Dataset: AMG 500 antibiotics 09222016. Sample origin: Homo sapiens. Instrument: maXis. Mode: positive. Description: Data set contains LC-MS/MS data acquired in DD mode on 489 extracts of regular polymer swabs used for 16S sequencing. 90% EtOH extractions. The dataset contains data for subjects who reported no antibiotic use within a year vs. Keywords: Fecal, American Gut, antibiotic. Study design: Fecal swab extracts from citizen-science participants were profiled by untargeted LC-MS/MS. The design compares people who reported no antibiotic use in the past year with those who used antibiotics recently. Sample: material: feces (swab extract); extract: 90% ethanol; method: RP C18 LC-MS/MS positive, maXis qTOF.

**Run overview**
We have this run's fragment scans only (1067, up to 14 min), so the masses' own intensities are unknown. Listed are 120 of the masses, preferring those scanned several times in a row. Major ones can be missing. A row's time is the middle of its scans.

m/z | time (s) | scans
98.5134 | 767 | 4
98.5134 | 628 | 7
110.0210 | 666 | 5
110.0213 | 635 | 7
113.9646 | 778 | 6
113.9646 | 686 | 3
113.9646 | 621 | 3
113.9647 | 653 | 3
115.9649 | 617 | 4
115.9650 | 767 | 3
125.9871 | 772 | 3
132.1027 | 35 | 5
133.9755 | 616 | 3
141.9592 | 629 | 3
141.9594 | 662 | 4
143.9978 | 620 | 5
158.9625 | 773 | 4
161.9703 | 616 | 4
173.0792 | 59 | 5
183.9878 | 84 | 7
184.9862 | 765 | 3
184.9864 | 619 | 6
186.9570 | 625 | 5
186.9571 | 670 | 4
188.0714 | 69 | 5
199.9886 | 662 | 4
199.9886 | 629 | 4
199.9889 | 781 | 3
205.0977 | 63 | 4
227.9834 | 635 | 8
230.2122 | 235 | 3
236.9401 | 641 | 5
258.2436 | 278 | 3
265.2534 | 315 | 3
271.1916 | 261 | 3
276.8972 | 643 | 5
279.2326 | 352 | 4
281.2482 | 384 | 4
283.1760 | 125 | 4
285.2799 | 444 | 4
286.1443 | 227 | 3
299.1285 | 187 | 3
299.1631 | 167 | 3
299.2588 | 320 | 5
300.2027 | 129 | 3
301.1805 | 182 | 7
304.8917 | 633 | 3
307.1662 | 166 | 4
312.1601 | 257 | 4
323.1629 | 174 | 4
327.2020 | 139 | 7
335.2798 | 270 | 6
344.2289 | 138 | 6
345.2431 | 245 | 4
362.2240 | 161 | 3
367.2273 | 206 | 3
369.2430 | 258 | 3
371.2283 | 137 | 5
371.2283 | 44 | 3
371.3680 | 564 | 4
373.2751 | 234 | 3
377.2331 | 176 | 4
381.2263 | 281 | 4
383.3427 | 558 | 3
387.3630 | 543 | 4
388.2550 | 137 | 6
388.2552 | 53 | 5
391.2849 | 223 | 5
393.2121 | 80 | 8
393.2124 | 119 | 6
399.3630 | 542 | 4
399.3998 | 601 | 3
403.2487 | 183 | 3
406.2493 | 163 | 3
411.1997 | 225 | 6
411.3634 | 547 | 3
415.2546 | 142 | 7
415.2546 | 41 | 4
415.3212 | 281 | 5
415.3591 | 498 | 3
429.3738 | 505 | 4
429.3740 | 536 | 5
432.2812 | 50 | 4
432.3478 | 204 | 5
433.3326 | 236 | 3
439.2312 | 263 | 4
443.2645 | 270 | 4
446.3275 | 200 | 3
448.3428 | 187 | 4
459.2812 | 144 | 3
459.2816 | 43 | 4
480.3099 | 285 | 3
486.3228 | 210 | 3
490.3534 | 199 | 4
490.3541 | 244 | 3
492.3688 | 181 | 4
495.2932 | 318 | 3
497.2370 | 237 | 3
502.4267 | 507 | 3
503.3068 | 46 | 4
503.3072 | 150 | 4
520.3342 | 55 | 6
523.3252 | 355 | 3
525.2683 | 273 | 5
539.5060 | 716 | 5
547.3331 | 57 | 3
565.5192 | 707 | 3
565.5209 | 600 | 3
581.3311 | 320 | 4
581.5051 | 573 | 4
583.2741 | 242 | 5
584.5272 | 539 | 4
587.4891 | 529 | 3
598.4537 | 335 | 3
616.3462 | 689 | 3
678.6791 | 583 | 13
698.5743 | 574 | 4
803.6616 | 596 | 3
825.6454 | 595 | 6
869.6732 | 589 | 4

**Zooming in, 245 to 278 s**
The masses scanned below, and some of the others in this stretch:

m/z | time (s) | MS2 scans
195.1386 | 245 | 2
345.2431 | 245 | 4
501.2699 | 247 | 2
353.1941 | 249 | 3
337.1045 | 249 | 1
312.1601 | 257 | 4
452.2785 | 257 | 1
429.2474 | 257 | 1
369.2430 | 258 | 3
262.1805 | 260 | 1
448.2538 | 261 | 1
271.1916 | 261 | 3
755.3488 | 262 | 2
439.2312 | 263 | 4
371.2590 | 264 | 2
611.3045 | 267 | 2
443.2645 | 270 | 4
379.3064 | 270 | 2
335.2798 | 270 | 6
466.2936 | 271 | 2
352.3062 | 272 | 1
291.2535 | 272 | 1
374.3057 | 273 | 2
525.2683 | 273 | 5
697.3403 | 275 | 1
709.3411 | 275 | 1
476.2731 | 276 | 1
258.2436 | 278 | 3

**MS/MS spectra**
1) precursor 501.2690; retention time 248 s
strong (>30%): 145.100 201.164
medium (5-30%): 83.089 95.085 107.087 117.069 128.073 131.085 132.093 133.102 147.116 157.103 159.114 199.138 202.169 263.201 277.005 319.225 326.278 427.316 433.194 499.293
Best ion formula, uncertain: C25H41O10+.
Assigned peaks: 95.085 C7H11+; 107.087 C8H11+; 132.093 C10H12+•; 133.102 C10H13+; 157.103 C12H13+; 201.164 C15H21+; 263.201 C17H27O2+

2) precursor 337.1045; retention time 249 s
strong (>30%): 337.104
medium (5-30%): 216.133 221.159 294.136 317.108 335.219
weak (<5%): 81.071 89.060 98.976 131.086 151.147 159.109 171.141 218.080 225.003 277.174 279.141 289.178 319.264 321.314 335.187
The ion is C18H18NaO5+. This ion alone may not settle the call.

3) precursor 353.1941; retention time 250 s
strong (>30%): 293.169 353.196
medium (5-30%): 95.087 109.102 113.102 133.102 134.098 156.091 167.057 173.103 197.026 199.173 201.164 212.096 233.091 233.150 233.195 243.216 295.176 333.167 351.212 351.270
Best ion formula, uncertain: C17H30NaO6+. A better scan would help confirm this.

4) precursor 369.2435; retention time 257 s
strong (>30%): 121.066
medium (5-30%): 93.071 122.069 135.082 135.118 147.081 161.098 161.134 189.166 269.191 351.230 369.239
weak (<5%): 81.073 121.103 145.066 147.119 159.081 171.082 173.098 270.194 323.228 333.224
Ion C24H33O3+, likely [M+H]+ of C24H32O3; structure open. Class: Steroids and steroid derivatives.
Chance of each structure for C24H32O3 [M+H]+: 0.47 CC(C=CC(=O)O)C1CCC2C3CCC4=CC(=O)C=CC4(C)C3CCC12C; 0.53 other
Assigned peaks: 121.066 C8H9O+; 135.082 C9H11O+; 135.118 C10H15+; 147.081 C10H11O+; 159.081 C11H11O+; 161.098 C11H13O+; 173.098 C12H13O+; 269.191 C19H25O+

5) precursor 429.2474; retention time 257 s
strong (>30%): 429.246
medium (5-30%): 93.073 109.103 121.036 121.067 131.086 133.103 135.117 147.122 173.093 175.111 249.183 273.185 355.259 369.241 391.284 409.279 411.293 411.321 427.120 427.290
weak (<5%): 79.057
Mass differences fit C6H12O6 to 249.183. Fragments with one fitting formula: 173.093 C7H13N2O3+, 135.117 C10H15+, 131.086 C10H11+.

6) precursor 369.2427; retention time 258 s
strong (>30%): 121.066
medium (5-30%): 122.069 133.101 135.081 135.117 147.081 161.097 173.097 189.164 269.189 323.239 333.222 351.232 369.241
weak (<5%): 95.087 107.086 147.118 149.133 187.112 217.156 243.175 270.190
The ion is C24H33O3+. Class: Steroids and steroid derivatives.
Assigned peaks: 121.066 C8H9O+; 133.101 C10H13+; 135.081 C9H11O+; 135.117 C10H15+; 147.081 C10H11O+; 147.118 C11H15+; 161.097 C11H13O+; 173.097 C12H13O+; 189.164 C14H21+; 323.239 C23H31O+; 333.222 C24H29O+; 369.241 C24H33O3+ (precursor)

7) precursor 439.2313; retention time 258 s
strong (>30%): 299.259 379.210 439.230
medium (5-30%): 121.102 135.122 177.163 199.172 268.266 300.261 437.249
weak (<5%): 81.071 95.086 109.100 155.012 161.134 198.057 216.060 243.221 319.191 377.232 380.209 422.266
Ion C21H36NaO8+, likely [M+Na]+ of C21H36O8; structure open.
Assigned peaks: 81.071 C6H9+; 95.086 C7H11+; 121.102 C9H13+; 161.134 C12H17+; 299.259 C18H35O3+; 377.232 C20H34NaO5+; 379.210 C19H32NaO6+; 439.230 C21H36NaO8+ (precursor)

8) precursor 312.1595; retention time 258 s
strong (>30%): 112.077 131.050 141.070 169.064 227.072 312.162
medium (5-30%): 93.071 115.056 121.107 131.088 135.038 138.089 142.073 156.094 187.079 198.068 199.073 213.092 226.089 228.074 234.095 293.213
Best ion formula, uncertain: C19H22NO3+.

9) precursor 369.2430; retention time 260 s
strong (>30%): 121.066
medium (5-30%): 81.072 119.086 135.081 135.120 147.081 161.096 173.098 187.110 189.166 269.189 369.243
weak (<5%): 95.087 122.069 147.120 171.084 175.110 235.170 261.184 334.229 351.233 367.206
Ion C24H33O3+, likely [M+H]+ of C24H32O3; structure open. Class: Steroids and steroid derivatives.
Chance of each structure for C24H32O3 [M+H]+: 0.47 CC(C=CC(=O)O)C1CCC2C3CCC4=CC(=O)C=CC4(C)C3CCC12C; 0.53 other
Assigned peaks: 95.087 C7H11+; 119.086 C9H11+; 121.066 C8H9O+; 135.081 C9H11O+; 147.081 C10H11O+; 161.096 C11H13O+; 173.098 C12H13O+; 235.170 C15H23O2+; 351.233 C24H31O2+; 369.243 C24H33O3+ (precursor)

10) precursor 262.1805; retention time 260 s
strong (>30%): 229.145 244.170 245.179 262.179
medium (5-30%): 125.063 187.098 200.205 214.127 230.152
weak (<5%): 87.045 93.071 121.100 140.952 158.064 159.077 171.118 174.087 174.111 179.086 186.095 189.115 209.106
Mass differences fit H2O to 244.170. Fragments with one fitting formula: 171.118 C13H15+, 93.071 C7H9+, 87.045 C4H7O2+.

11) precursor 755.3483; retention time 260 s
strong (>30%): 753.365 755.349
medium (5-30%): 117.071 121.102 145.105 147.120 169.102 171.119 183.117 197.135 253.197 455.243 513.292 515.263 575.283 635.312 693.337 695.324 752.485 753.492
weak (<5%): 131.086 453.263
Fragments with one fitting formula: 169.102 C13H13+, 131.086 C10H11+, 121.102 C9H13+, 117.071 C9H9+.

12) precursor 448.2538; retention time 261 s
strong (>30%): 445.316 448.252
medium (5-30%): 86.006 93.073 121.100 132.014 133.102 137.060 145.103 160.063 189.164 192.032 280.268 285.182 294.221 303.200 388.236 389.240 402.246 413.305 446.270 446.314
Fragments with one fitting formula: 133.102 C10H13+.

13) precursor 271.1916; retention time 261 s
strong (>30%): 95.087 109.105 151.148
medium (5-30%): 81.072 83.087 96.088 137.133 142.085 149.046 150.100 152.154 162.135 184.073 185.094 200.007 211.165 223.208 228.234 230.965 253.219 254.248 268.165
The ion is C15H27O4+. A better scan would help confirm this.

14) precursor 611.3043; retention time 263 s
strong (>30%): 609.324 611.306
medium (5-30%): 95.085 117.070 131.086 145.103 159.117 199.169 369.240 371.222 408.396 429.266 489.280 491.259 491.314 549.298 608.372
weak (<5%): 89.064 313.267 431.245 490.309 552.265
Fragments with one fitting formula: 159.117 C12H15+, 145.103 C11H13+, 131.086 C10H11+, 117.070 C9H9+, 95.085 C7H11+.

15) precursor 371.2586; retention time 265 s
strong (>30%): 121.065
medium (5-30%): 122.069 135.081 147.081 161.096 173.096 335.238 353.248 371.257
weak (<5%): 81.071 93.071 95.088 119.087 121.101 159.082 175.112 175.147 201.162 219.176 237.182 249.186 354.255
Tentatively 3-Oxochola-1,4-dien-24-oic Acid, CC(CCC(=O)O)C1CCC2C3CCC4=CC(=O)C=CC4(C)C3CCC12C (C24H34O3, [M+H]+). Class: Steroids and steroid derivatives.
Chance of each structure for C24H34O3 [M+H]+: 0.63 3-Oxochola-1,4-dien-24-oic Acid, CC(CCC(=O)O)C1CCC2C3CCC4=CC(=O)C=CC4(C)C3CCC12C; 0.37 other
Assigned peaks: 93.071 C7H9+; 121.065 C8H9O+; 135.081 C9H11O+; 147.081 C10H11O+; 161.096 C11H13O+; 335.238 C24H31O+; 353.248 C24H33O2+; 371.257 C24H35O3+ (precursor)

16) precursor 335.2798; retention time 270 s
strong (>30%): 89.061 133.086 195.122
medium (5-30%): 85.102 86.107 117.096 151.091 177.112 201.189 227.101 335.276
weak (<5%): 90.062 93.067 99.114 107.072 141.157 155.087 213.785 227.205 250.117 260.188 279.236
Ion C18H39O5+, likely [M+H]+ of C18H38O5; structure open. A better scan would help confirm this.
Chance of each structure for C18H38O5 [M+H]+: 0.21 2-[2-[2-(2-decoxyethoxy)ethoxy]ethoxy]ethanol, CCCCCCCCCCOCCOCCOCCOCCO; 0.06 2-[2-[2-[2-(3-methylnonoxy)ethoxy]ethoxy]ethoxy]ethanol, CCCCCCC(C)CCOCCOCCOCCOCCO; 0.03 2-[2-[2-[2-(2-methylnonoxy)ethoxy]ethoxy]ethoxy]ethanol, CCCCCCCC(C)COCCOCCOCCOCCO; 0.03 2-[2-[2-[2-(3-ethyloctoxy)ethoxy]ethoxy]ethoxy]ethanol, CCCCCC(CC)CCOCCOCCOCCOCCO; 0.03 2-[2-[2-[2-(6-methylnonoxy)ethoxy]ethoxy]ethoxy]ethanol, CCCC(C)CCCCCOCCOCCOCCOCCO; 0.64 other
Assigned peaks: 85.102 C6H13+

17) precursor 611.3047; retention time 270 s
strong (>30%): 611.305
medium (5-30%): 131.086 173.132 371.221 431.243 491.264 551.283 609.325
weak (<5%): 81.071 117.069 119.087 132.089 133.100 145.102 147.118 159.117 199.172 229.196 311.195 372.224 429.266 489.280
Mass differences fit C6H12O6 to 431.243. Fragments with one fitting formula: 159.117 C12H15+, 147.118 C11H15+, 145.102 C11H13+, 131.086 C10H11+, 81.071 C6H9+.

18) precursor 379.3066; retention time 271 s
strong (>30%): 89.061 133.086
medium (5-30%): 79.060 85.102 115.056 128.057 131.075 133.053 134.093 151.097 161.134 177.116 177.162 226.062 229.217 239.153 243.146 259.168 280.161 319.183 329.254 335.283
Ion C20H43O6+, likely [M+H]+ of C20H42O6; structure open. A better scan would help confirm this.
Chance of each structure for C20H42O6 [M+H]+: 0.26 2-[2-[2-[2-(2-decoxyethoxy)ethoxy]ethoxy]ethoxy]ethanol, CCCCCCCCCCOCCOCCOCCOCCOCCO; 0.08 CC(C)CCCCCCCOCCOCCOCCOCCOCCO; 0.06 CCCCCCC(C)CCOCCOCCOCCOCCOCCO; 0.04 CCCCCCCC(C)COCCOCCOCCOCCOCCO; 0.56 other
Assigned peaks: 85.102 C6H13+; 89.061 C4H9O2+; 133.086 C6H13O3+; 151.097 C6H15O4+; 229.217 C14H29O2+

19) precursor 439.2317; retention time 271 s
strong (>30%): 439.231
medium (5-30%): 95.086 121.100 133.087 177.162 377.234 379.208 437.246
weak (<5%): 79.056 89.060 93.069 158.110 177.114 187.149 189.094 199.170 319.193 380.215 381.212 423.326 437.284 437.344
Ion C21H36NaO8+, likely [M+Na]+ of C21H36O8; structure open.

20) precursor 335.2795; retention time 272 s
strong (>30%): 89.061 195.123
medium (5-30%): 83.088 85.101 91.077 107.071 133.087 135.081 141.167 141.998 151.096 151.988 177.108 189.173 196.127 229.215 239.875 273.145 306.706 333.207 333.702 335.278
Ion C18H39O5+, likely [M+H]+ of C18H38O5; structure open. A better scan would help confirm this.
Chance of each structure for C18H38O5 [M+H]+: 0.21 2-[2-[2-(2-decoxyethoxy)ethoxy]ethoxy]ethanol, CCCCCCCCCCOCCOCCOCCOCCO; 0.06 2-[2-[2-[2-(3-methylnonoxy)ethoxy]ethoxy]ethoxy]ethanol, CCCCCCC(C)CCOCCOCCOCCOCCO; 0.03 2-[2-[2-[2-(2-methylnonoxy)ethoxy]ethoxy]ethoxy]ethanol, CCCCCCCC(C)COCCOCCOCCOCCO; 0.03 2-[2-[2-[2-(3-ethyloctoxy)ethoxy]ethoxy]ethoxy]ethanol, CCCCCC(CC)CCOCCOCCOCCOCCO; 0.03 2-[2-[2-[2-(6-methylnonoxy)ethoxy]ethoxy]ethoxy]ethanol, CCCC(C)CCCCCOCCOCCOCCOCCO; 0.64 other
Assigned peaks: 85.101 C6H13+; 107.071 C4H11O3+; 135.081 C9H11O+; 195.123 C8H19O5+; 335.278 C18H39O5+ (precursor)

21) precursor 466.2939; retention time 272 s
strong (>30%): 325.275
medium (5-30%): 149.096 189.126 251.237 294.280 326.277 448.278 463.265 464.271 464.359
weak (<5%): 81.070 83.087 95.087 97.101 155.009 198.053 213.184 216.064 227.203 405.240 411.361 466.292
[M+H]+ of LPE 17:1, C22H44NO7P (rule-based lipid annotation).
Assigned peaks: 95.087 C7H11+; 216.064 C5H15NO6P+; 294.280 C19H36NO+; 325.275 C20H37O3+; 466.292 C22H45NO7P+ (precursor)

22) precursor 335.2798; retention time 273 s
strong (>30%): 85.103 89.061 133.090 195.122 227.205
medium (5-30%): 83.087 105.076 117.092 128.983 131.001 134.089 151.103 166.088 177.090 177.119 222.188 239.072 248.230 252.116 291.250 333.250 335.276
Ion C18H39O5+, likely [M+H]+ of C18H38O5; structure open. Some main peaks are unassigned, so the spectrum may be mixed.

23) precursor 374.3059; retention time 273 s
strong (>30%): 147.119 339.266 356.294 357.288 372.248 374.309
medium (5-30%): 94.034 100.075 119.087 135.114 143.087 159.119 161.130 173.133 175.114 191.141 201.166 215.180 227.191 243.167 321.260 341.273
Best ion formula, uncertain: C24H40NO2+.

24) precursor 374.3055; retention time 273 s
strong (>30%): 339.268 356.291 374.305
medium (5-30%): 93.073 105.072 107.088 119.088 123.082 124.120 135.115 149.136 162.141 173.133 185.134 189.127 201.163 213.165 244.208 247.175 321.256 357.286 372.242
The ion is C24H40NO2+.

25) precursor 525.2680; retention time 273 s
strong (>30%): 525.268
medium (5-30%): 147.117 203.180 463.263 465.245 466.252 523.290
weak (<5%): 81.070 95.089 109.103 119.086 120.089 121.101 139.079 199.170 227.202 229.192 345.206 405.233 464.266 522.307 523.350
The ion is C25H42NaO10+. This ion alone may not settle the call.

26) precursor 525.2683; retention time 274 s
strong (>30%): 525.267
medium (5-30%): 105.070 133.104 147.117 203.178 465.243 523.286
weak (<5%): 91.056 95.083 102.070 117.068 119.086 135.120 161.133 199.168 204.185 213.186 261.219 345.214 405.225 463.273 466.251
Ion C25H42NaO10+, likely [M+Na]+ of C25H42O10; structure open. This ion alone may not settle the call.
Assigned peaks: 105.070 C8H9+; 119.086 C9H11+; 147.117 C11H15+; 161.133 C12H17+; 213.186 C13H25O2+; 261.219 C16H30NaO+; 405.225 C21H34NaO6+; 525.267 C25H42NaO10+ (precursor)

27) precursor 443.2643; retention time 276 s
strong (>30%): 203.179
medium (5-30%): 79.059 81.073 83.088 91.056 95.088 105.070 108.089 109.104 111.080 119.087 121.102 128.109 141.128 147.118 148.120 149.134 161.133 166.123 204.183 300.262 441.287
Best ion formula, uncertain: C23H39O8+.

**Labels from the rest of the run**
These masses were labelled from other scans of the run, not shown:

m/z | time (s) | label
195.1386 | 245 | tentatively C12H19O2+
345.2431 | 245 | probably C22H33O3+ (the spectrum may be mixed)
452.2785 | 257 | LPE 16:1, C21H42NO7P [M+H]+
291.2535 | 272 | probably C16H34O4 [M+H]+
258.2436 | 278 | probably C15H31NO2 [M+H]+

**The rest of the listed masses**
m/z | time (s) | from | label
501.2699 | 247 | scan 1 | tentatively C25H41O10+
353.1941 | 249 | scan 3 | tentatively C17H30NaO6+
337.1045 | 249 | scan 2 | probably C18H18NaO5+
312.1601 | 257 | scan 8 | tentatively C19H22NO3+
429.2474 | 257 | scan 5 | unlabelled
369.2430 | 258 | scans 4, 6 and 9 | probably C24H32O3 [M+H]+
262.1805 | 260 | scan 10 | unlabelled
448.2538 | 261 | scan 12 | unlabelled
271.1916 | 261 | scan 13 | probably C15H27O4+
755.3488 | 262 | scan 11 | unlabelled
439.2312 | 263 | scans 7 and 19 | probably C21H36O8 [M+Na]+
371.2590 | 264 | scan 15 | tentatively 3-Oxochola-1,4-dien-24-oic Acid, C24H34O3 [M+H]+
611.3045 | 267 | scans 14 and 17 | unlabelled
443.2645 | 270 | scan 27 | tentatively C23H39O8+
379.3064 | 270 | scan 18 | probably C20H42O6 [M+H]+
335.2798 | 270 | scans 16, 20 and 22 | probably C18H38O5 [M+H]+
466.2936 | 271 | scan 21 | LPE 17:1, C22H44NO7P [M+H]+
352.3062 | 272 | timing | probably [M+NH4]+ of the molecule that gives 335.2798 (C18H38O5)
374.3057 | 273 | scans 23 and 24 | tentatively C24H40NO2+
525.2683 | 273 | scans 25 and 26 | probably C25H42O10 [M+Na]+
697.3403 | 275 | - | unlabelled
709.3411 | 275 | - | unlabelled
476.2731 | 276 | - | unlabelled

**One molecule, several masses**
- At 270 s, 2 masses probably come from one molecule, C18H38O5: 335.2798 [M+H]+ and 352.3062 [M+NH4]+.